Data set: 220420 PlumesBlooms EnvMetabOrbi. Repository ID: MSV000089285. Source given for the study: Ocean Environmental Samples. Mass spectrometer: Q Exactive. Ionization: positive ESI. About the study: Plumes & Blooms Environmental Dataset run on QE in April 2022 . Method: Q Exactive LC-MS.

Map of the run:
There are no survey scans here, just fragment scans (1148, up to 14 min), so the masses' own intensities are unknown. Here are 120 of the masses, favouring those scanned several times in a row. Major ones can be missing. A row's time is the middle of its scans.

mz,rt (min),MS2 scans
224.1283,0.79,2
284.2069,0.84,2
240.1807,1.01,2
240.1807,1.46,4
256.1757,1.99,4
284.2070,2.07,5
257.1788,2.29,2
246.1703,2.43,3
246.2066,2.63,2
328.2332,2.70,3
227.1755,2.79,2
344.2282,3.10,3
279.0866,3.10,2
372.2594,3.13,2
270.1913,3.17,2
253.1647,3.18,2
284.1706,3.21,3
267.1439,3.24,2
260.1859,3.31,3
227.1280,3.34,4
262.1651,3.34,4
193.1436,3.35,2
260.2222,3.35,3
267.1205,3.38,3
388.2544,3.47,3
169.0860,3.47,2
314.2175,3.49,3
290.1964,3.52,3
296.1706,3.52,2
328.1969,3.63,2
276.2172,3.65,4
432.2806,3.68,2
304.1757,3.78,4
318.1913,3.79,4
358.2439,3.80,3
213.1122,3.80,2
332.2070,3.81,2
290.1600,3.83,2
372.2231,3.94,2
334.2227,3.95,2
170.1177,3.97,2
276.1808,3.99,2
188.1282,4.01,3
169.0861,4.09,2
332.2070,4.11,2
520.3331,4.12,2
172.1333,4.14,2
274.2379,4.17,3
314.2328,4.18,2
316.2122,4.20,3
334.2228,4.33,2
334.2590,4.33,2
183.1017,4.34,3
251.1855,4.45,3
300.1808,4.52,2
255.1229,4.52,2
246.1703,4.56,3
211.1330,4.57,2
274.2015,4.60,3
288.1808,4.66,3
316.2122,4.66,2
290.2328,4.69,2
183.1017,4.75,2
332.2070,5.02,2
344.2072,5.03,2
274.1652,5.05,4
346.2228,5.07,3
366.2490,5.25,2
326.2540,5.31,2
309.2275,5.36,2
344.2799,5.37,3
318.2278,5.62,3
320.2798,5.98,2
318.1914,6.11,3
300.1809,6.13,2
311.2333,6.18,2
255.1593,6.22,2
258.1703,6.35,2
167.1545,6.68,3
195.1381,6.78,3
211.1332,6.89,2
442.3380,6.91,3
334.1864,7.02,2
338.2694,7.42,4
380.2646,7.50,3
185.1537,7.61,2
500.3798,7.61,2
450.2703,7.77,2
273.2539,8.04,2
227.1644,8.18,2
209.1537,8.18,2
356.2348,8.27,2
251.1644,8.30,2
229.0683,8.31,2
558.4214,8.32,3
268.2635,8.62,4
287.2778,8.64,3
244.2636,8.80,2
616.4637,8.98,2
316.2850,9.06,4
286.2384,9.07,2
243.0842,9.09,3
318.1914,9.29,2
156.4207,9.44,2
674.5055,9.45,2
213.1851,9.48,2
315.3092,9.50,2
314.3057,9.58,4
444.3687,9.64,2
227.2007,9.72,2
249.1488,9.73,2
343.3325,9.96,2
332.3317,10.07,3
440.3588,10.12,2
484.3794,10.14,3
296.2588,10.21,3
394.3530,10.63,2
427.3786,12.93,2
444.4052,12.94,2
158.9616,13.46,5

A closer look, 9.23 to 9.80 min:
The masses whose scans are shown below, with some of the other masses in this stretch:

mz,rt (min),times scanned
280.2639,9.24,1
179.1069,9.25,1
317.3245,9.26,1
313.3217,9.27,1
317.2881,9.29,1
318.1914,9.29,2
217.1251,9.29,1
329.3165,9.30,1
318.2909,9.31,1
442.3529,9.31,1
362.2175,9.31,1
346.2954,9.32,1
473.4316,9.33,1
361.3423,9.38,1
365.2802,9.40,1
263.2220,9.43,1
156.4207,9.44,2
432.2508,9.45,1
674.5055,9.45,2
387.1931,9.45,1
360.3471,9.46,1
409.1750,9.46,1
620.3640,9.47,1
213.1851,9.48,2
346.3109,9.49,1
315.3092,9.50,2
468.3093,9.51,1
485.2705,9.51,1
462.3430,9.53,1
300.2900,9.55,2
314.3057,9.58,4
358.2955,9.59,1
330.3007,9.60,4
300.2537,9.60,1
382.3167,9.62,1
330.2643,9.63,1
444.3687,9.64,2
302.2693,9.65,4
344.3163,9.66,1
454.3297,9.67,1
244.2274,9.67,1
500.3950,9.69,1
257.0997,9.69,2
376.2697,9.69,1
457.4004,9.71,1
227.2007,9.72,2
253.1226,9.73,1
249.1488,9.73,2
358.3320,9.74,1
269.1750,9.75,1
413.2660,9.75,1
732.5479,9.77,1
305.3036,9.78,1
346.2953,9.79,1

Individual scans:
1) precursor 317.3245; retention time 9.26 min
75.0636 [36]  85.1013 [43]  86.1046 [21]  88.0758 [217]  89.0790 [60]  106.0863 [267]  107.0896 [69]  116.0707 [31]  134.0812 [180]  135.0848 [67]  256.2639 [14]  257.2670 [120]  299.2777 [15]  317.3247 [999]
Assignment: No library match. Formula: undetermined. Small ions: 116.0707 C5H10NO2+, 106.0863 C4H12NO2+, 88.0758 C4H10NO+, 85.1013 C6H13+.

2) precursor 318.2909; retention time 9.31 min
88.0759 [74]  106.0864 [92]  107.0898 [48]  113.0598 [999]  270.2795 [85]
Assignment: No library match. Formula: undetermined. Small ions: 113.0598 C6H9O2+, 106.0864 C4H12NO2+, 88.0759 C4H10NO+.

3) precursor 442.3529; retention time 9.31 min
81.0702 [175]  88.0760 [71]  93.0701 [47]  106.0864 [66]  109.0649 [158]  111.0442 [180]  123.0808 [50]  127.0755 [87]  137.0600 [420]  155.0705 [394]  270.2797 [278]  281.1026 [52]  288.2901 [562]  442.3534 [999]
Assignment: C25H48NO5+ fits the precursor's mass; [M+H]+ of C25H47NO5. Structure not assigned.
Assigned peaks:
- m/z 81.0702 C6H9+
- m/z 88.0760 C4H10NO+
- m/z 93.0701 C7H9+
- m/z 106.0864 C4H12NO2+
- m/z 109.0649 C7H9O+
- m/z 111.0442 C6H7O2+
- m/z 127.0755 C7H11O2+
- m/z 137.0600 C8H9O2+
- m/z 155.0705 C8H11O3+
- m/z 270.2797 C17H36NO+
- m/z 288.2901 C17H38NO2+
- m/z 442.3534 C25H48NO5+ (precursor)

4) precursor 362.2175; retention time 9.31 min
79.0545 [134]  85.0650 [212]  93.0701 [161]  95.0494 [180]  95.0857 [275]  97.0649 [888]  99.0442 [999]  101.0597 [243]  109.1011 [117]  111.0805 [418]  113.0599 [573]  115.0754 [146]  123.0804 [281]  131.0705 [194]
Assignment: Composition C17H32NO7+; not identified further.
Assigned peaks:
- m/z 79.0545 C6H7+
- m/z 85.0650 C5H9O+
- m/z 93.0701 C7H9+
- m/z 95.0494 C6H7O+
- m/z 95.0857 C7H11+
- m/z 97.0649 C6H9O+
- m/z 99.0442 C5H7O2+
- m/z 101.0597 C5H9O2+
- m/z 109.1011 C8H13+
- m/z 111.0805 C7H11O+
- m/z 113.0599 C6H9O2+
- m/z 115.0754 C6H11O2+
- m/z 131.0705 C6H11O3+

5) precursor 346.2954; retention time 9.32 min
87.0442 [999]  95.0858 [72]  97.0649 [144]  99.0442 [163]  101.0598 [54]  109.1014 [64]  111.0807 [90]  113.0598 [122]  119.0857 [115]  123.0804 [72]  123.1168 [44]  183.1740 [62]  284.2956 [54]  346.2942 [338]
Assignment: Ion formula probably C19H40NO4+.
Assigned peaks:
- m/z 87.0442 C4H7O2+
- m/z 95.0858 C7H11+
- m/z 97.0649 C6H9O+
- m/z 99.0442 C5H7O2+
- m/z 101.0598 C5H9O2+
- m/z 109.1014 C8H13+
- m/z 111.0807 C7H11O+
- m/z 113.0598 C6H9O2+
- m/z 119.0857 C9H11+
- m/z 123.1168 C9H15+
- m/z 183.1740 C12H23O+
- m/z 284.2956 C18H38NO+
- m/z 346.2942 C19H40NO4+ (precursor)

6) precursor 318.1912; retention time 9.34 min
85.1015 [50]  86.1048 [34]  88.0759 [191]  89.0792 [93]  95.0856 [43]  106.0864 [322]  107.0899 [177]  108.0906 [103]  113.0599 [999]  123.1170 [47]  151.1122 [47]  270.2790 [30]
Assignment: Ion formula probably C15H28NO6+. Another ion of the same compound would help confirm this.
Assigned peaks:
- m/z 85.1015 C6H13+
- m/z 88.0759 C4H10NO+
- m/z 95.0856 C7H11+
- m/z 106.0864 C4H12NO2+
- m/z 113.0599 C6H9O2+
- m/z 123.1170 C9H15+
- m/z 151.1122 C10H15O+

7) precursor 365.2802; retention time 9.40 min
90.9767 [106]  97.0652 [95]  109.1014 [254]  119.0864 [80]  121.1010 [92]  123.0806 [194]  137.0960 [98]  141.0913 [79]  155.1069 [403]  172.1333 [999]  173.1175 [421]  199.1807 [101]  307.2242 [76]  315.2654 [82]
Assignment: Ion formula probably C21H37N2O3+.
Assigned peaks:
- m/z 97.0652 C6H9O+
- m/z 109.1014 C8H13+
- m/z 119.0864 C9H11+
- m/z 121.1010 C9H13+
- m/z 137.0960 C9H13O+
- m/z 141.0913 C8H13O2+
- m/z 155.1069 C9H15O2+
- m/z 172.1333 C9H18NO2+
- m/z 173.1175 C9H17O3+
- m/z 199.1807 C11H23N2O+
- m/z 315.2654 C17H35N2O3+

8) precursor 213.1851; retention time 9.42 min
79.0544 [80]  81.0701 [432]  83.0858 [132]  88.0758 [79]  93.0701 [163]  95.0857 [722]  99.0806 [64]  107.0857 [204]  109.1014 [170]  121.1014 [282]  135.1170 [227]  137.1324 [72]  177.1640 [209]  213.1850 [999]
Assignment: C13H25O2+; most likely C13H24O2 as [M+H]+. No structure assigned.
Assigned peaks:
- m/z 79.0544 C6H7+
- m/z 81.0701 C6H9+
- m/z 83.0858 C6H11+
- m/z 93.0701 C7H9+
- m/z 95.0857 C7H11+
- m/z 99.0806 C6H11O+
- m/z 107.0857 C8H11+
- m/z 109.1014 C8H13+
- m/z 135.1170 C10H15+
- m/z 137.1324 C10H17+
- m/z 177.1640 C13H21+
- m/z 213.1850 C13H25O2+ (precursor)

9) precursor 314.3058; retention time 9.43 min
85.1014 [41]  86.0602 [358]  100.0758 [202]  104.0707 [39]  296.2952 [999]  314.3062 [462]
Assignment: C19H40NO2+; most likely C19H39NO2 as [M+H]+. No structure assigned.
Assigned peaks:
- m/z 85.1014 C6H13+
- m/z 86.0602 C4H8NO+
- m/z 100.0758 C5H10NO+
- m/z 296.2952 C19H38NO+
- m/z 314.3062 C19H40NO2+ (precursor)

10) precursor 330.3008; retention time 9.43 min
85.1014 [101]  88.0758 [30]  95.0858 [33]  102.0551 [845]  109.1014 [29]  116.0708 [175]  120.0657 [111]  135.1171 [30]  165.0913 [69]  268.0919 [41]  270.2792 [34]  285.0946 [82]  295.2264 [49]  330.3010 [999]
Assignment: [M+H]+ of C19H39NO3; probably CCCCCCCCCCCCCCCNC(C(=O)O)C(C)O or a near isomer.
Assigned peaks:
- m/z 85.1014 C6H13+
- m/z 102.0551 C4H8NO2+
- m/z 116.0708 C5H10NO2+
- m/z 120.0657 C4H10NO3+
- m/z 270.2792 C17H36NO+
- m/z 330.3010 C19H40NO3+ (precursor)
Structure candidates for C19H39NO3 [M+H]+, most likely first:
- 0.43 CCCCCCCCCCCCCCCNC(C(=O)O)C(C)O
- 0.57 not listed

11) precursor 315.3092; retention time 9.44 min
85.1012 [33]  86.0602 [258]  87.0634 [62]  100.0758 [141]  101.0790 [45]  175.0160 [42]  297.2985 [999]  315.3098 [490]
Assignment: Composition C19H40NO2+; not identified further. The selected precursor is its M+1 isotope peak.

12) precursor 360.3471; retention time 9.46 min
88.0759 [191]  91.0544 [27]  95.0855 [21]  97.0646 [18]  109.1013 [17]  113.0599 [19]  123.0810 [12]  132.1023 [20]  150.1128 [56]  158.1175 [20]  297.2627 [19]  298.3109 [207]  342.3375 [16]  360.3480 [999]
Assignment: Composition C21H46NO3+; not identified further.
Assigned peaks:
- m/z 88.0759 C4H10NO+
- m/z 91.0544 C7H7+
- m/z 95.0855 C7H11+
- m/z 97.0646 C6H9O+
- m/z 109.1013 C8H13+
- m/z 113.0599 C6H9O2+
- m/z 132.1023 C6H14NO2+
- m/z 150.1128 C6H16NO3+
- m/z 158.1175 C8H16NO2+
- m/z 298.3109 C19H40NO+
- m/z 342.3375 C21H44NO2+
- m/z 360.3480 C21H46NO3+ (precursor)

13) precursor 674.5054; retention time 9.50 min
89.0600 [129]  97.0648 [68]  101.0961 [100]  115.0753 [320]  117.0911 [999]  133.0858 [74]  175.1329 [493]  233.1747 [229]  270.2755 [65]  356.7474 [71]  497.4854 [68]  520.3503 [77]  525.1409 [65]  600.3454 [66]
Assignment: [M+NH4]+ of C33H68O12; best candidate, uncertain: PPG (11), CC(O)COC(C)COC(C)COC(C)COC(C)COC(C)COC(C)COC(C)COC(C)COC(C)COC(C)CO. Class: Organooxygen compounds.
Assigned peaks:
- m/z 89.0600 C4H9O2+
- m/z 97.0648 C6H9O+
- m/z 101.0961 C6H13O+
- m/z 115.0753 C6H11O2+
- m/z 117.0911 C6H13O2+
- m/z 133.0858 C6H13O3+
- m/z 175.1329 C9H19O3+
- m/z 233.1747 C12H25O4+
Structure candidates for C33H68O12 [M+NH4]+, most likely first:
- 0.69 PPG (11), CC(O)COC(C)COC(C)COC(C)COC(C)COC(C)COC(C)COC(C)COC(C)COC(C)COC(C)CO
- 0.31 not listed

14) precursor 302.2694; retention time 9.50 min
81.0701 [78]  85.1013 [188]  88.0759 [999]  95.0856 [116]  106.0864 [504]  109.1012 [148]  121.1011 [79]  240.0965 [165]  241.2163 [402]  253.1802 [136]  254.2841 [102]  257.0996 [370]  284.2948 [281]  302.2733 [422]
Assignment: Tentatively N,N-bis(2-hydroxyethyl)tridecanamide, CCCCCCCCCCCCC(=O)N(CCO)CCO or a related isomer (C17H35NO3, [M+H]+).
Assigned peaks:
- m/z 81.0701 C6H9+
- m/z 85.1013 C6H13+
- m/z 88.0759 C4H10NO+
- m/z 95.0856 C7H11+
- m/z 106.0864 C4H12NO2+
- m/z 109.1012 C8H13+
- m/z 121.1011 C9H13+
- m/z 241.2163 C15H29O2+
Structure candidates for C17H35NO3 [M+H]+, most likely first:
- 0.42 N,N-bis(2-hydroxyethyl)tridecanamide, CCCCCCCCCCCCC(=O)N(CCO)CCO
- 0.58 not listed

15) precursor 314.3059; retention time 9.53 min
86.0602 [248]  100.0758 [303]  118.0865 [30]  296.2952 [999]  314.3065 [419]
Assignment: C19H40NO2+; most likely C19H39NO2 as [M+H]+. No structure assigned.
Assigned peaks:
- m/z 86.0602 C4H8NO+
- m/z 100.0758 C5H10NO+
- m/z 296.2952 C19H38NO+
- m/z 314.3065 C19H40NO2+ (precursor)

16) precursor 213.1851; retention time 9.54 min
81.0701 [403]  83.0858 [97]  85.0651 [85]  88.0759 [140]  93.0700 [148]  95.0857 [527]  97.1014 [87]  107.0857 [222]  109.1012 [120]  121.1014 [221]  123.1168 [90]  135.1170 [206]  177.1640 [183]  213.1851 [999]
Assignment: Composition C13H25O2+; not identified further.
Assigned peaks:
- m/z 81.0701 C6H9+
- m/z 83.0858 C6H11+
- m/z 85.0651 C5H9O+
- m/z 93.0700 C7H9+
- m/z 95.0857 C7H11+
- m/z 97.1014 C7H13+
- m/z 107.0857 C8H11+
- m/z 109.1012 C8H13+
- m/z 123.1168 C9H15+
- m/z 135.1170 C10H15+
- m/z 177.1640 C13H21+
- m/z 213.1851 C13H25O2+ (precursor)

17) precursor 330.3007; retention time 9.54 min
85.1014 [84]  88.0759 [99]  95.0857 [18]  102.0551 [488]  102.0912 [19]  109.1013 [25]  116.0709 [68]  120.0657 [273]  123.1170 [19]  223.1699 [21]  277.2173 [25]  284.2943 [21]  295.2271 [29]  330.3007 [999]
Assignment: Composition C19H40NO3+; not identified further.
Assigned peaks:
- m/z 85.1014 C6H13+
- m/z 88.0759 C4H10NO+
- m/z 102.0551 C4H8NO2+
- m/z 109.1013 C8H13+
- m/z 116.0709 C5H10NO2+
- m/z 120.0657 C4H10NO3+
- m/z 284.2943 C18H38NO+
- m/z 330.3007 C19H40NO3+ (precursor)

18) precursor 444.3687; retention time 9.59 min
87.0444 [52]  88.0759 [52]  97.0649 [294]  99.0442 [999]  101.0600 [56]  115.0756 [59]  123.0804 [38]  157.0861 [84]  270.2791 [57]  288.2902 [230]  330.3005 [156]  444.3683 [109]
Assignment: Ion formula probably C25H50NO5+.
Assigned peaks:
- m/z 87.0444 C4H7O2+
- m/z 88.0759 C4H10NO+
- m/z 97.0649 C6H9O+
- m/z 99.0442 C5H7O2+
- m/z 101.0600 C5H9O2+
- m/z 115.0756 C6H11O2+
- m/z 157.0861 C8H13O3+
- m/z 270.2791 C17H36NO+
- m/z 288.2902 C17H38NO2+
- m/z 330.3005 C19H40NO3+
- m/z 444.3683 C25H50NO5+ (precursor)

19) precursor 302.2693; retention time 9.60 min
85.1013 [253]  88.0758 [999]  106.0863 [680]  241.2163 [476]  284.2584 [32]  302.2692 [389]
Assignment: C17H36NO3+; most likely C17H35NO3 as [M+H]+. No structure assigned.
Assigned peaks:
- m/z 85.1013 C6H13+
- m/z 88.0758 C4H10NO+
- m/z 106.0863 C4H12NO2+
- m/z 241.2163 C15H29O2+
- m/z 302.2692 C17H36NO3+ (precursor)
Structure candidates for C17H35NO3 [M+H]+, most likely first:
- 0.48 N,N-bis(2-hydroxyethyl)tridecanamide, CCCCCCCCCCCCC(=O)N(CCO)CCO
- 0.06 2-(2-hydroxyethylamino)ethyl tridecanoate, CCCCCCCCCCCCC(=O)OCCNCCO
- 0.46 not listed

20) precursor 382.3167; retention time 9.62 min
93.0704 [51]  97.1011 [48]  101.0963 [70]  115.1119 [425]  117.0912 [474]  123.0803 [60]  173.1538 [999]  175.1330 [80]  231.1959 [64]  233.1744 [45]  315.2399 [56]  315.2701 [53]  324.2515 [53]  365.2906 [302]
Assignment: C19H44NO6+; most likely C19H40O6 as [M+NH4]+. No structure assigned. Class: Organooxygen compounds.
Assigned peaks:
- m/z 93.0704 C7H9+
- m/z 97.1011 C7H13+
- m/z 101.0963 C6H13O+
- m/z 115.1119 C7H15O+
- m/z 117.0912 C6H13O2+
- m/z 173.1538 C10H21O2+
- m/z 175.1330 C9H19O3+
- m/z 365.2906 C19H41O6+
Structure candidates for C19H40O6 [M+NH4]+, most likely first:
- 0.47 5,8,11,14-tetramethyl-4,7,10,13,16-pentaoxaicosan-2-ol, CCCCOCC(C)OCC(C)OCC(C)OCC(C)OCC(C)O
- 0.11 CCCCOC(C)COC(C)COC(C)COC(C)COC(C)CO
- 0.09 CC(C)COC(C)COC(C)COC(C)COC(C)COC(C)CO
- 0.33 not listed

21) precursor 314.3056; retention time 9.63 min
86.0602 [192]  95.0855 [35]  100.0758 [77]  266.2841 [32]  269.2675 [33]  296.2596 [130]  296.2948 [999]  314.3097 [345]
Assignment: C19H40NO2+; most likely C19H39NO2 as [M+H]+. No structure assigned.
Assigned peaks:
- m/z 86.0602 C4H8NO+
- m/z 100.0758 C5H10NO+
- m/z 296.2948 C19H38NO+

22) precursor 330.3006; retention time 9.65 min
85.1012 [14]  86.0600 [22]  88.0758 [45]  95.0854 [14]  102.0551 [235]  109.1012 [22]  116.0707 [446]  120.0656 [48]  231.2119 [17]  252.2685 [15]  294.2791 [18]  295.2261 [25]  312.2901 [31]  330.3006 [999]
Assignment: Composition C19H40NO3+; not identified further.
Assigned peaks:
- m/z 86.0600 C4H8NO+
- m/z 88.0758 C4H10NO+
- m/z 102.0551 C4H8NO2+
- m/z 109.1012 C8H13+
- m/z 116.0707 C5H10NO2+
- m/z 120.0656 C4H10NO3+
- m/z 294.2791 C19H36NO+
- m/z 312.2901 C19H38NO2+
- m/z 330.3006 C19H40NO3+ (precursor)

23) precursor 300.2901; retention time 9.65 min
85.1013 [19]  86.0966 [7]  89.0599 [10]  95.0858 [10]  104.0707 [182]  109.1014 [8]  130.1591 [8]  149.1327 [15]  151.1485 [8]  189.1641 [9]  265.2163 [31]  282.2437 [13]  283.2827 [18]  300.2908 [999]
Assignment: Composition C18H38NO2+; not identified further.
Assigned peaks:
- m/z 85.1013 C6H13+
- m/z 95.0858 C7H11+
- m/z 104.0707 C4H10NO2+
- m/z 109.1014 C8H13+
- m/z 130.1591 C8H20N+
- m/z 149.1327 C11H17+
- m/z 151.1485 C11H19+
- m/z 300.2908 C18H38NO2+ (precursor)

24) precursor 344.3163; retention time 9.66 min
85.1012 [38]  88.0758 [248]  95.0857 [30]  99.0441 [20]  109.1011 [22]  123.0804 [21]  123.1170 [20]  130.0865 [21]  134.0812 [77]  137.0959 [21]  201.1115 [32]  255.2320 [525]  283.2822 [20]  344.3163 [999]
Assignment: C20H42NO3+; most likely C20H41NO3 as [M+H]+. No structure assigned.
Assigned peaks:
- m/z 85.1012 C6H13+
- m/z 88.0758 C4H10NO+
- m/z 95.0857 C7H11+
- m/z 109.1011 C8H13+
- m/z 130.0865 C6H12NO2+
- m/z 134.0812 C5H12NO3+
- m/z 137.0959 C9H13O+
- m/z 255.2320 C16H31O2+
- m/z 344.3163 C20H42NO3+ (precursor)

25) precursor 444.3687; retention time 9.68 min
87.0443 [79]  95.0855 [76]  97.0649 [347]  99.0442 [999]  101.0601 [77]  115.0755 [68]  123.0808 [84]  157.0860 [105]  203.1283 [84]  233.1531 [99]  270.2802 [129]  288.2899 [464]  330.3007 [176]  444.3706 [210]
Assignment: Ion formula probably C25H50NO5+.
Assigned peaks:
- m/z 87.0443 C4H7O2+
- m/z 95.0855 C7H11+
- m/z 97.0649 C6H9O+
- m/z 99.0442 C5H7O2+
- m/z 101.0601 C5H9O2+
- m/z 115.0755 C6H11O2+
- m/z 157.0860 C8H13O3+
- m/z 203.1283 C10H19O4+
- m/z 233.1531 C15H21O2+
- m/z 270.2802 C17H36NO+
- m/z 288.2899 C17H38NO2+
- m/z 330.3007 C19H40NO3+
- m/z 444.3706 C25H50NO5+ (precursor)

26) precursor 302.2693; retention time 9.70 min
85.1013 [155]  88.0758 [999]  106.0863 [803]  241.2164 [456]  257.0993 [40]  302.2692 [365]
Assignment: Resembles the [M+H]+ spectrum of Lauryl diethanolamide (CCCCCCCCCCCC(=O)N(CCO)CCO, m/z 288.2533); the precursor differs by +CH2. So [M+H]+ of C17H35NO3. Likely change: one more CH2 (methylated form or homolog). The link is tentative.
Assigned peaks:
- m/z 85.1013 C6H13+
- m/z 88.0758 C4H10NO+
- m/z 106.0863 C4H12NO2+
- m/z 241.2164 C15H29O2+
- m/z 302.2692 C17H36NO3+ (precursor)

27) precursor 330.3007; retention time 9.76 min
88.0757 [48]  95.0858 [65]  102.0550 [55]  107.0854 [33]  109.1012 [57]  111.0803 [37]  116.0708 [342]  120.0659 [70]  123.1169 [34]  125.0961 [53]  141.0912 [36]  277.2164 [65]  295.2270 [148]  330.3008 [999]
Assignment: [M+H]+ of C19H39NO3; probably CCCCCCCCCCCCCCCNC(C(=O)O)C(C)O or a near isomer.
Assigned peaks:
- m/z 88.0757 C4H10NO+
- m/z 95.0858 C7H11+
- m/z 102.0550 C4H8NO2+
- m/z 107.0854 C8H11+
- m/z 109.1012 C8H13+
- m/z 111.0803 C7H11O+
- m/z 116.0708 C5H10NO2+
- m/z 120.0659 C4H10NO3+
- m/z 123.1169 C9H15+
- m/z 125.0961 C8H13O+
- m/z 141.0912 C8H13O2+
- m/z 330.3008 C19H40NO3+ (precursor)
Structure candidates for C19H39NO3 [M+H]+, most likely first:
- 0.50 CCCCCCCCCCCCCCCNC(C(=O)O)C(C)O
- 0.50 not listed

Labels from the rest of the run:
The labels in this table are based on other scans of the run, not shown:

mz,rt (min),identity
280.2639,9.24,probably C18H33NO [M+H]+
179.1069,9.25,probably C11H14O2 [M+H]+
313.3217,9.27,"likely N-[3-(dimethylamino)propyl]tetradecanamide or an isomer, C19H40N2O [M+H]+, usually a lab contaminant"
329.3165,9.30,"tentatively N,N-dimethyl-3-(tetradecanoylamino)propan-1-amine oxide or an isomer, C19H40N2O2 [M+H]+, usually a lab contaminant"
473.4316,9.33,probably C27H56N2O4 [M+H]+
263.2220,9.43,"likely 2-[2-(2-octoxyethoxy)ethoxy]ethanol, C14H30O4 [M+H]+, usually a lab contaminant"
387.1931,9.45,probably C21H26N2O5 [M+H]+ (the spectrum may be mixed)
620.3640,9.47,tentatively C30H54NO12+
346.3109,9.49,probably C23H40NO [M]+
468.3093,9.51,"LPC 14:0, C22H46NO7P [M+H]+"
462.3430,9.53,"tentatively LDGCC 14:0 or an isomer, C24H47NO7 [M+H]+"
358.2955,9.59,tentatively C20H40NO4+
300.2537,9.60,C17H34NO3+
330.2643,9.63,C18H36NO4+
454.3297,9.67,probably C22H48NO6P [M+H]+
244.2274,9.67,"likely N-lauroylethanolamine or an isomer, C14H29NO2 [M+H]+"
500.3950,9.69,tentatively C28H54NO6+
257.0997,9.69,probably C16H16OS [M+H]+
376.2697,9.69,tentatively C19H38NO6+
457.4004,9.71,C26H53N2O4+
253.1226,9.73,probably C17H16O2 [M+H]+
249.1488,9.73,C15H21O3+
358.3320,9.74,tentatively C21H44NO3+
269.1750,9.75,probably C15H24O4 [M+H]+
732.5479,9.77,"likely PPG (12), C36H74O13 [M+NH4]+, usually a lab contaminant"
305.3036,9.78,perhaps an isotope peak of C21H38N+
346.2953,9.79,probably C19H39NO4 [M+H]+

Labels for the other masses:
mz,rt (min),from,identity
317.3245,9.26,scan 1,unknown
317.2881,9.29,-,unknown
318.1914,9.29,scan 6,tentatively C15H28NO6+
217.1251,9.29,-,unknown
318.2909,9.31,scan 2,unknown
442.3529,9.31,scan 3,probably C25H47NO5 [M+H]+
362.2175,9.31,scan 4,C17H32NO7+
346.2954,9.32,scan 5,tentatively C19H40NO4+
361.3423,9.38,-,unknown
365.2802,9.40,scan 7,tentatively C21H37N2O3+
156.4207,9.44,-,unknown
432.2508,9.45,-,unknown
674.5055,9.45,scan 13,"tentatively PPG (11), C33H68O12 [M+NH4]+, usually a lab contaminant"
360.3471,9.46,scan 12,C21H46NO3+
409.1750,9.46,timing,probably [M+Na]+ of the molecule that gives 387.1931 (C21H26N2O5)
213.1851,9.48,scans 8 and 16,probably C13H24O2 [M+H]+
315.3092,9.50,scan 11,perhaps an isotope peak of C19H40NO2+
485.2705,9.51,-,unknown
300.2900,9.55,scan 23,C18H38NO2+
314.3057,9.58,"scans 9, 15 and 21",probably C19H39NO2 [M+H]+
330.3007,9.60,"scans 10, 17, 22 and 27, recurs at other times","likely CCCCCCCCCCCCCCCNC(C(=O)O)C(C)O or an isomer, C19H39NO3 [M+H]+ (perhaps background, or a peak's tail)"
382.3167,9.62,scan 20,probably C19H40O6 [M+NH4]+
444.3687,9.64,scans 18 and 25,tentatively C25H50NO5+
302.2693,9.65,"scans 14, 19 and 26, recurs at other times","tentatively N,N-bis(2-hydroxyethyl)tridecanamide or an isomer, C17H35NO3 [M+H]+, usually a lab contaminant (perhaps background, or a peak's tail)"
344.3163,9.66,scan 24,probably C20H41NO3 [M+H]+
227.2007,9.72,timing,probably [M+H-NH3]+ of the molecule that gives 244.2274 (likely N-lauroylethanolamine or an isomer)
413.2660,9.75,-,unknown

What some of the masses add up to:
- At 9.45 min, 2 masses probably come from one molecule, C21H26N2O5: 387.1931 [M+H]+ and 409.1750 [M+Na]+.
- At 9.67 min, 2 masses probably come from one molecule, likely N-lauroylethanolamine or an isomer (C14H29NO2): 244.2274 [M+H]+ and 227.2007 [M+H-NH3]+.